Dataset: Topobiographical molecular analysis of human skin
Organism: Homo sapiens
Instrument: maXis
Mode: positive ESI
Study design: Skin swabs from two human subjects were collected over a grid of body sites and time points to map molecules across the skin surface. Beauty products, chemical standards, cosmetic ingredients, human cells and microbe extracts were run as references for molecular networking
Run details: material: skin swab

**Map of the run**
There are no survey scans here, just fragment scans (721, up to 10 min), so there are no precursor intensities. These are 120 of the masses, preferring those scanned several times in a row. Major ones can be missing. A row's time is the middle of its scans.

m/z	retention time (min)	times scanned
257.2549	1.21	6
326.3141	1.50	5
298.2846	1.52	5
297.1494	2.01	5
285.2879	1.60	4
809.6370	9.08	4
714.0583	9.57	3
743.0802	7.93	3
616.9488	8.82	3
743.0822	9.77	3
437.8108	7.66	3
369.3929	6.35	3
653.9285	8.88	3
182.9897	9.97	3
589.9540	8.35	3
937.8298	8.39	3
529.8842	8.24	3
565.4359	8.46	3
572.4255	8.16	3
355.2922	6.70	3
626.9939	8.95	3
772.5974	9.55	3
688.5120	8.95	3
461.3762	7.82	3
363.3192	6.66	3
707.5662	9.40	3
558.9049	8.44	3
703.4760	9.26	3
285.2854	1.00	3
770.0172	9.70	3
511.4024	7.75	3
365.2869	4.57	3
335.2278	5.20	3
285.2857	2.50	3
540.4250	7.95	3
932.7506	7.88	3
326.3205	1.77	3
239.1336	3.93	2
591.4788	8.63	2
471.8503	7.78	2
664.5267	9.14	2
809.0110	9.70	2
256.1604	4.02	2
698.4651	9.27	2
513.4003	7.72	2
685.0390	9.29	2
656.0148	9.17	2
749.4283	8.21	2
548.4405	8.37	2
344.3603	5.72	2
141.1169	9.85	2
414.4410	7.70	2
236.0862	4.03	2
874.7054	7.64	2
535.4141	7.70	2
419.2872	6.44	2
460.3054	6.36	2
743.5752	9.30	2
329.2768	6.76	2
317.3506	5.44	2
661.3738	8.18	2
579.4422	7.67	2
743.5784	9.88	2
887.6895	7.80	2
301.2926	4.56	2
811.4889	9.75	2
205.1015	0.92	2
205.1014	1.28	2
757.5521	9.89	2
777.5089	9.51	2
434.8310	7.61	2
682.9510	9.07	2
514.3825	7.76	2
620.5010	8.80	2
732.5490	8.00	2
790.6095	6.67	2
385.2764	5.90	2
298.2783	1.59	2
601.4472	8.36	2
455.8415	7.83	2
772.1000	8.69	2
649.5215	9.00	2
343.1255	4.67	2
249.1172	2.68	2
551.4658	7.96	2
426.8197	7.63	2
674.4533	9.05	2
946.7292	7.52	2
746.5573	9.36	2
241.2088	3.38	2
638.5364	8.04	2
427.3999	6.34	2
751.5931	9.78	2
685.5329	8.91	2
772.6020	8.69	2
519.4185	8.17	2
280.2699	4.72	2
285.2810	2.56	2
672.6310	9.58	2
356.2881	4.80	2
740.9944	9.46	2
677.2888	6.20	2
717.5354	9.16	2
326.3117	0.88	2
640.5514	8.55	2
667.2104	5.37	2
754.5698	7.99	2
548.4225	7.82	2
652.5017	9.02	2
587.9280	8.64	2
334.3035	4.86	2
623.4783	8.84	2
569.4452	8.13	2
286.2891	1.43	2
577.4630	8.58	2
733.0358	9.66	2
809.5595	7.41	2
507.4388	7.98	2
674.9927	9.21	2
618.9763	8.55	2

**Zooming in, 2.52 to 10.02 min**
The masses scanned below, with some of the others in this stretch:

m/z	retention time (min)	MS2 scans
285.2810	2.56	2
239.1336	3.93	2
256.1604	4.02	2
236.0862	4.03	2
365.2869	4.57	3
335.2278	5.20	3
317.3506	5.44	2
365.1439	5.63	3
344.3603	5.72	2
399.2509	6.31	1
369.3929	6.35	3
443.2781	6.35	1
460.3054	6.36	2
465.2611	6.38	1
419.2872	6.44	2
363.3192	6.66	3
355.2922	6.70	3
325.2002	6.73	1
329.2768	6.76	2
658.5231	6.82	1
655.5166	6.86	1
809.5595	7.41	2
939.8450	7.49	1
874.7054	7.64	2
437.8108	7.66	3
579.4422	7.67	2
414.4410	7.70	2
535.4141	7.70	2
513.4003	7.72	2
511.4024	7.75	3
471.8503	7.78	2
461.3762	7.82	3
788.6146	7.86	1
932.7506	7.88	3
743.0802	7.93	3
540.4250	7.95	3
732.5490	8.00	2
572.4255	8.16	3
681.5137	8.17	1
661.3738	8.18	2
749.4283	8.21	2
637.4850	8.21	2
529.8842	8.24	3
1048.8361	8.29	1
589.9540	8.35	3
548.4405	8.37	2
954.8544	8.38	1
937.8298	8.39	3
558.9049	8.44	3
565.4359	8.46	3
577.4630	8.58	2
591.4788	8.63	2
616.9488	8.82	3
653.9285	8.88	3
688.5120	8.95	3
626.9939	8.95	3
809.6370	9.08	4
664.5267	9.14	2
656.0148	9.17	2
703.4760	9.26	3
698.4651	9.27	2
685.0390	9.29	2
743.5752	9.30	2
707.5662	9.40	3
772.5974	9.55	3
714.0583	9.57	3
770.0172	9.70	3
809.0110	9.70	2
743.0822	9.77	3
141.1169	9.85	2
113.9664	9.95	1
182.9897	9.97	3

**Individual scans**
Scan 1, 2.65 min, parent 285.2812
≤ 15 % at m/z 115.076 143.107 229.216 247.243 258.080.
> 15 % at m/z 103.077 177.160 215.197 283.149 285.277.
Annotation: Ion formula probably C18H37O2+. This scan alone may not settle the call.

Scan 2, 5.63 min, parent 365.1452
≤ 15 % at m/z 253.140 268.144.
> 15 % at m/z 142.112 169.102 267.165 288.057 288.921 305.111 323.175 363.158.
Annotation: Ion formula probably C19H22N2NaO4+. This ion alone may not settle the call.

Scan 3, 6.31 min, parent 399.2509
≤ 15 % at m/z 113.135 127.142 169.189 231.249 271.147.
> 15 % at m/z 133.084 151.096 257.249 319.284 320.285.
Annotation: C18H40O7P+; most likely C18H39O7P as [M+H]+. No structure assigned. This scan alone may not settle the call. Estimated probability 0.72.
Fragment ions: m/z 133.084 C6H13O3+ | m/z 151.096 C6H15O4+ | m/z 319.284 C18H39O4+ (HPO3 lost)

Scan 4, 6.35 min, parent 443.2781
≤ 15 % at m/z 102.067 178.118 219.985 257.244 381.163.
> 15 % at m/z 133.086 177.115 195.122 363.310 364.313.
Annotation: [M+H]+ of C20H43O8P; a weak lead is CCCCCCCCCCCCOCCOCCOCCOCCOP(=O)(O)O or something close to it. This scan alone may not settle the call. Estimated probability 0.59.
Fragment ions: m/z 133.086 C6H13O3+ | m/z 195.122 C8H19O5+ | m/z 257.244 C16H33O2+ | m/z 363.310 C20H43O5+ (HPO3 lost)

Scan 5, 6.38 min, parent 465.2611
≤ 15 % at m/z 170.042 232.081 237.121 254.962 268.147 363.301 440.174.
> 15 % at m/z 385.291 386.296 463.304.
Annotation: Comes out with scan 4, and the two masses fit one molecule, C20H43O8P, as [M+H]+ there and [M+Na]+ here. The ion is then C20H43NaO8P+.
Fragment ions: m/z 385.291 C20H42NaO5+ (HPO3 lost)

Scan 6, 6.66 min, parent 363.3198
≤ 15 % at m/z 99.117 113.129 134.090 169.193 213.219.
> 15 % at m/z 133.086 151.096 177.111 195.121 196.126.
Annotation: Ion formula probably C19H43N2O4+. This ion alone may not settle the call. Estimated probability 0.53.
Fragment ions: m/z 99.117 C7H15+ | m/z 151.096 C6H15O4+ | m/z 169.193 C12H25+ | m/z 213.219 C14H29O+

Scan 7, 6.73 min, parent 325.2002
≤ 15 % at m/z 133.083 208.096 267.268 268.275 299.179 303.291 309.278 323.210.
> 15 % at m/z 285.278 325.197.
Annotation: Ion formula probably C16H30NaO5+. This ion alone may not settle the call.

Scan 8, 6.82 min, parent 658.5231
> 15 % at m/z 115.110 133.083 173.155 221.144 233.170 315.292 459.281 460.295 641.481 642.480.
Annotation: Ion formula probably C37H72NO8+. The call may need more than this one scan.

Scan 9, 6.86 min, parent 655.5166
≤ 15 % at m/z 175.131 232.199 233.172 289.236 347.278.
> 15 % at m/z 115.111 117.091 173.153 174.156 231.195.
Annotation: Ion formula probably C36H72NaO8+. This scan alone may not settle the call. Estimated probability 0.67.
Fragment ions: m/z 115.111 C7H15O+ | m/z 117.091 C6H13O2+ | m/z 173.153 C10H21O2+ | m/z 175.131 C9H19O3+ | m/z 231.195 C13H27O3+ | m/z 233.172 C12H25O4+ | m/z 289.236 C16H33O4+ | m/z 347.278 C19H39O5+
Possible structures for C18H36O4 [2M+Na]+ (probability): 9,10-Dihydroxystearic acid, CCCCCCCCC(O)C(O)CCCCCCCC(=O)O: 15% | other: 85%

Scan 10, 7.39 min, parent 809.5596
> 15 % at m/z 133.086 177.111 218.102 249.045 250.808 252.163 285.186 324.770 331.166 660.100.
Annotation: Ion formula probably C40H82NaO14+. This ion alone may not settle the call.

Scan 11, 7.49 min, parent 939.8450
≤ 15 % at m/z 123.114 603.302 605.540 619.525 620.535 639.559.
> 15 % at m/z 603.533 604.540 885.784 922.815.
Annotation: C61H111O6+; most likely C61H110O6 as [M+H]+. No structure assigned. Estimated probability 0.75.
Fragment ions: m/z 603.533 C39H71O4+ | m/z 605.540 C39H73O4+ | m/z 619.525 C39H71O5+ | m/z 639.559 C39H75O6+ | m/z 885.784 C57H105O6+ (C4H6 lost)

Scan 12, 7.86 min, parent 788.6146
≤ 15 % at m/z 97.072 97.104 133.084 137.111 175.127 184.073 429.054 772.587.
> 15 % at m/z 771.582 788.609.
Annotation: Ion formula probably C40H86NO13+. This scan alone may not settle the call.

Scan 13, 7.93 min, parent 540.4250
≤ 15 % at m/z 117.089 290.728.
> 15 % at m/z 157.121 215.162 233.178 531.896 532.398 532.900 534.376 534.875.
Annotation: Ion formula probably C29H59NNaO6+. This ion alone may not settle the call.

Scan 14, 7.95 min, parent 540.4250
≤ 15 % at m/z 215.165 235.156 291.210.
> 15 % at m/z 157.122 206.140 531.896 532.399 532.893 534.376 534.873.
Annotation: Ion formula probably C29H59NNaO6+. This ion alone may not settle the call.

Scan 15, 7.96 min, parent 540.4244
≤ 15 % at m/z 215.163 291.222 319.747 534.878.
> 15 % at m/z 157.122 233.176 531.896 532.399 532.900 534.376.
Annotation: Ion formula probably C29H59NNaO6+. This ion alone may not settle the call.

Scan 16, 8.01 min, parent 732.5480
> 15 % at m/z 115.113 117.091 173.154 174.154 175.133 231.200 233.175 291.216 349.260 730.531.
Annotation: Ion formula probably C36H78NO13+. Estimated probability 0.60.
Fragment ions: m/z 117.091 C6H13O2+ | m/z 173.154 C10H21O2+ | m/z 175.133 C9H19O3+ | m/z 233.175 C12H25O4+ | m/z 291.216 C15H31O5+

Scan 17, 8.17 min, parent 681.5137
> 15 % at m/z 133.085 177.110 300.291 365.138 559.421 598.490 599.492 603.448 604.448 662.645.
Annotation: Ion formula probably C36H73O11+. This ion alone may not settle the call.

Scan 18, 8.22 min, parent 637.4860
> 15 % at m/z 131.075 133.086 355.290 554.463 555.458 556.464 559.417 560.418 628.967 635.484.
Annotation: Ion formula probably C34H69O10+. This ion alone may not settle the call.

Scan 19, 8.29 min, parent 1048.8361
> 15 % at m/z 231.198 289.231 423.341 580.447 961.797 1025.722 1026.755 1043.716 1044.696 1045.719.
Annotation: Ion formula probably C67H111NNaO6+. This ion alone may not settle the call.

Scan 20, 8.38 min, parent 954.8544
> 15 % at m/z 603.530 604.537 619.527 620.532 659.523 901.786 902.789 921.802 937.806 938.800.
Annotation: Ion formula probably C61H112NO6+. Estimated probability 0.75.
Fragment ions: m/z 603.530 C39H71O4+ | m/z 619.527 C39H71O5+ | m/z 659.523 C41H71O6+ | m/z 902.789 C60H104NO4+

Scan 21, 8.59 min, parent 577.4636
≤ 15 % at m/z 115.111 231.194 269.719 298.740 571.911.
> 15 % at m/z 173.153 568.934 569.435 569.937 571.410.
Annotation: Ion formula probably C32H65O8+.

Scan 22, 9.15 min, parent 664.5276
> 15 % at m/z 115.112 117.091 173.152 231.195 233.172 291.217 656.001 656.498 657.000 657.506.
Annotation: Ion formula probably C36H74NO9+. This scan alone may not settle the call.

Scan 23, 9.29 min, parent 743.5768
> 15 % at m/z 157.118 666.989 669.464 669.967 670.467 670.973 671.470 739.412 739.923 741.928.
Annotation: Ion formula probably C42H80NO9+. What was isolated is the M+1 isotope of that ion.

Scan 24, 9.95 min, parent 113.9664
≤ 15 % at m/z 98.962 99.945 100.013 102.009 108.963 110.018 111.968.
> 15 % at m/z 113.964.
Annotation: Reads as inorganic or metal-containing ion. Estimated probability 0.80.

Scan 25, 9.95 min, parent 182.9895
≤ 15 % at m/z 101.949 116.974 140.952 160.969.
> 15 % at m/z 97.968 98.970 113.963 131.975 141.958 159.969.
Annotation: Reads as inorganic or metal-containing ion. Estimated probability 0.80.

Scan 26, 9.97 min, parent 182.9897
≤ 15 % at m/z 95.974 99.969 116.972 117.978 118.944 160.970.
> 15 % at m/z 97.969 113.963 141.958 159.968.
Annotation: Reads as inorganic or metal-containing ion. Estimated probability 0.80.

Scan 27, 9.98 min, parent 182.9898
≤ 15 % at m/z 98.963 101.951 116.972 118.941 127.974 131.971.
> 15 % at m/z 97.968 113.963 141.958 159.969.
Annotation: Reads as inorganic or metal-containing ion. Estimated probability 0.80.

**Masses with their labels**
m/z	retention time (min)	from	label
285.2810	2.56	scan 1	tentatively C18H37O2+
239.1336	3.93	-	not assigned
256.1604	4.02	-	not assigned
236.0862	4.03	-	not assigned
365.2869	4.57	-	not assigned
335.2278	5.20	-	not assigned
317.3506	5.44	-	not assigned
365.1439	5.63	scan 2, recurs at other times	tentatively C19H22N2NaO4+ (perhaps background, or a peak's tail)
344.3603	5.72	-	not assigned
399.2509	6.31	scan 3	probably C18H39O7P [M+H]+
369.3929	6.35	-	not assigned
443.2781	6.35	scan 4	tentatively CCCCCCCCCCCCOCCOCCOCCOCCOP(=O)(O)O or an isomer, C20H43O8P [M+H]+, usually a lab contaminant
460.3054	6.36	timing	probably [M+NH4]+ of the molecule that gives 443.2781 (tentatively CCCCCCCCCCCCOCCOCCOCCOCCOP(=O)(O)O or an isomer), usually a lab contaminant
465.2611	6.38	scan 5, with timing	probably [M+Na]+ of the molecule that gives 443.2781 (tentatively CCCCCCCCCCCCOCCOCCOCCOCCOP(=O)(O)O or an isomer), usually a lab contaminant
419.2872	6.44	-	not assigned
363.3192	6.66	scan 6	tentatively C19H43N2O4+
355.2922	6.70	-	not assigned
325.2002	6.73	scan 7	tentatively C16H30NaO5+
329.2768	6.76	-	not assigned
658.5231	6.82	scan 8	tentatively C37H72NO8+
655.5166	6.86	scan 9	tentatively C36H72NaO8+
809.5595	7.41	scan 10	tentatively C40H82NaO14+
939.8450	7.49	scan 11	probably C61H110O6 [M+H]+
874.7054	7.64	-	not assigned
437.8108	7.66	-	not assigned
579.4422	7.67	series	likely an ethoxylated polymer, one of a series 44.026 Da apart in neutral mass
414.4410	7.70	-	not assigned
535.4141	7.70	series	likely an ethoxylated polymer, one of a series 44.026 Da apart in neutral mass
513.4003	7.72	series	likely an ethoxylated polymer, one of a series 44.026 Da apart in neutral mass
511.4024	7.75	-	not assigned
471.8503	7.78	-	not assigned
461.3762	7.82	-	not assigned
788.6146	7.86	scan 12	tentatively C40H86NO13+
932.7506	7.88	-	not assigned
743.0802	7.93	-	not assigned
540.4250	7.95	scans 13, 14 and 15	tentatively C29H59NNaO6+
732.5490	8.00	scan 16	tentatively C36H78NO13+
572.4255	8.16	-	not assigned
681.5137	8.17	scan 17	tentatively C36H73O11+
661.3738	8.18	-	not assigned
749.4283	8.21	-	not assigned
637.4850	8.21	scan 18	tentatively C34H69O10+
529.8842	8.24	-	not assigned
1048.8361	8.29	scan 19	tentatively C67H111NNaO6+
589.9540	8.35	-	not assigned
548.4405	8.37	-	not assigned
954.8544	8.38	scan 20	tentatively C61H112NO6+
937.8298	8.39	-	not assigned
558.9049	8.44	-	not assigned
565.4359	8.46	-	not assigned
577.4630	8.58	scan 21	tentatively C32H65O8+
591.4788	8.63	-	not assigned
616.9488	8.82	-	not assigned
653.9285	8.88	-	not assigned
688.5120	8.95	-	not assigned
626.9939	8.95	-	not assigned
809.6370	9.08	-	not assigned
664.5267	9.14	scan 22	tentatively C36H74NO9+
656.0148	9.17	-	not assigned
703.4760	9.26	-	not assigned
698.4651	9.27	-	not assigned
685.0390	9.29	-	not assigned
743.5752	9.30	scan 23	perhaps an isotope peak of C42H80NO9+
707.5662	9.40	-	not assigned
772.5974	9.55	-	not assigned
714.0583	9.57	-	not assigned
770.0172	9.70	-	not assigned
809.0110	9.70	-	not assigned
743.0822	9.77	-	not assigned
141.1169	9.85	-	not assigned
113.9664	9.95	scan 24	probably an inorganic or metal-containing ion
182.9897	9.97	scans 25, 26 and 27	probably an inorganic or metal-containing ion

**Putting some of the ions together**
- At 6.35 min, 3 masses probably come from one molecule, tentatively CCCCCCCCCCCCOCCOCCOCCOCCOP(=O)(O)O or an isomer (C20H43O8P), usually a lab contaminant: 443.2781 [M+H]+, 465.2611 [M+Na]+ and 460.3054 [M+NH4]+.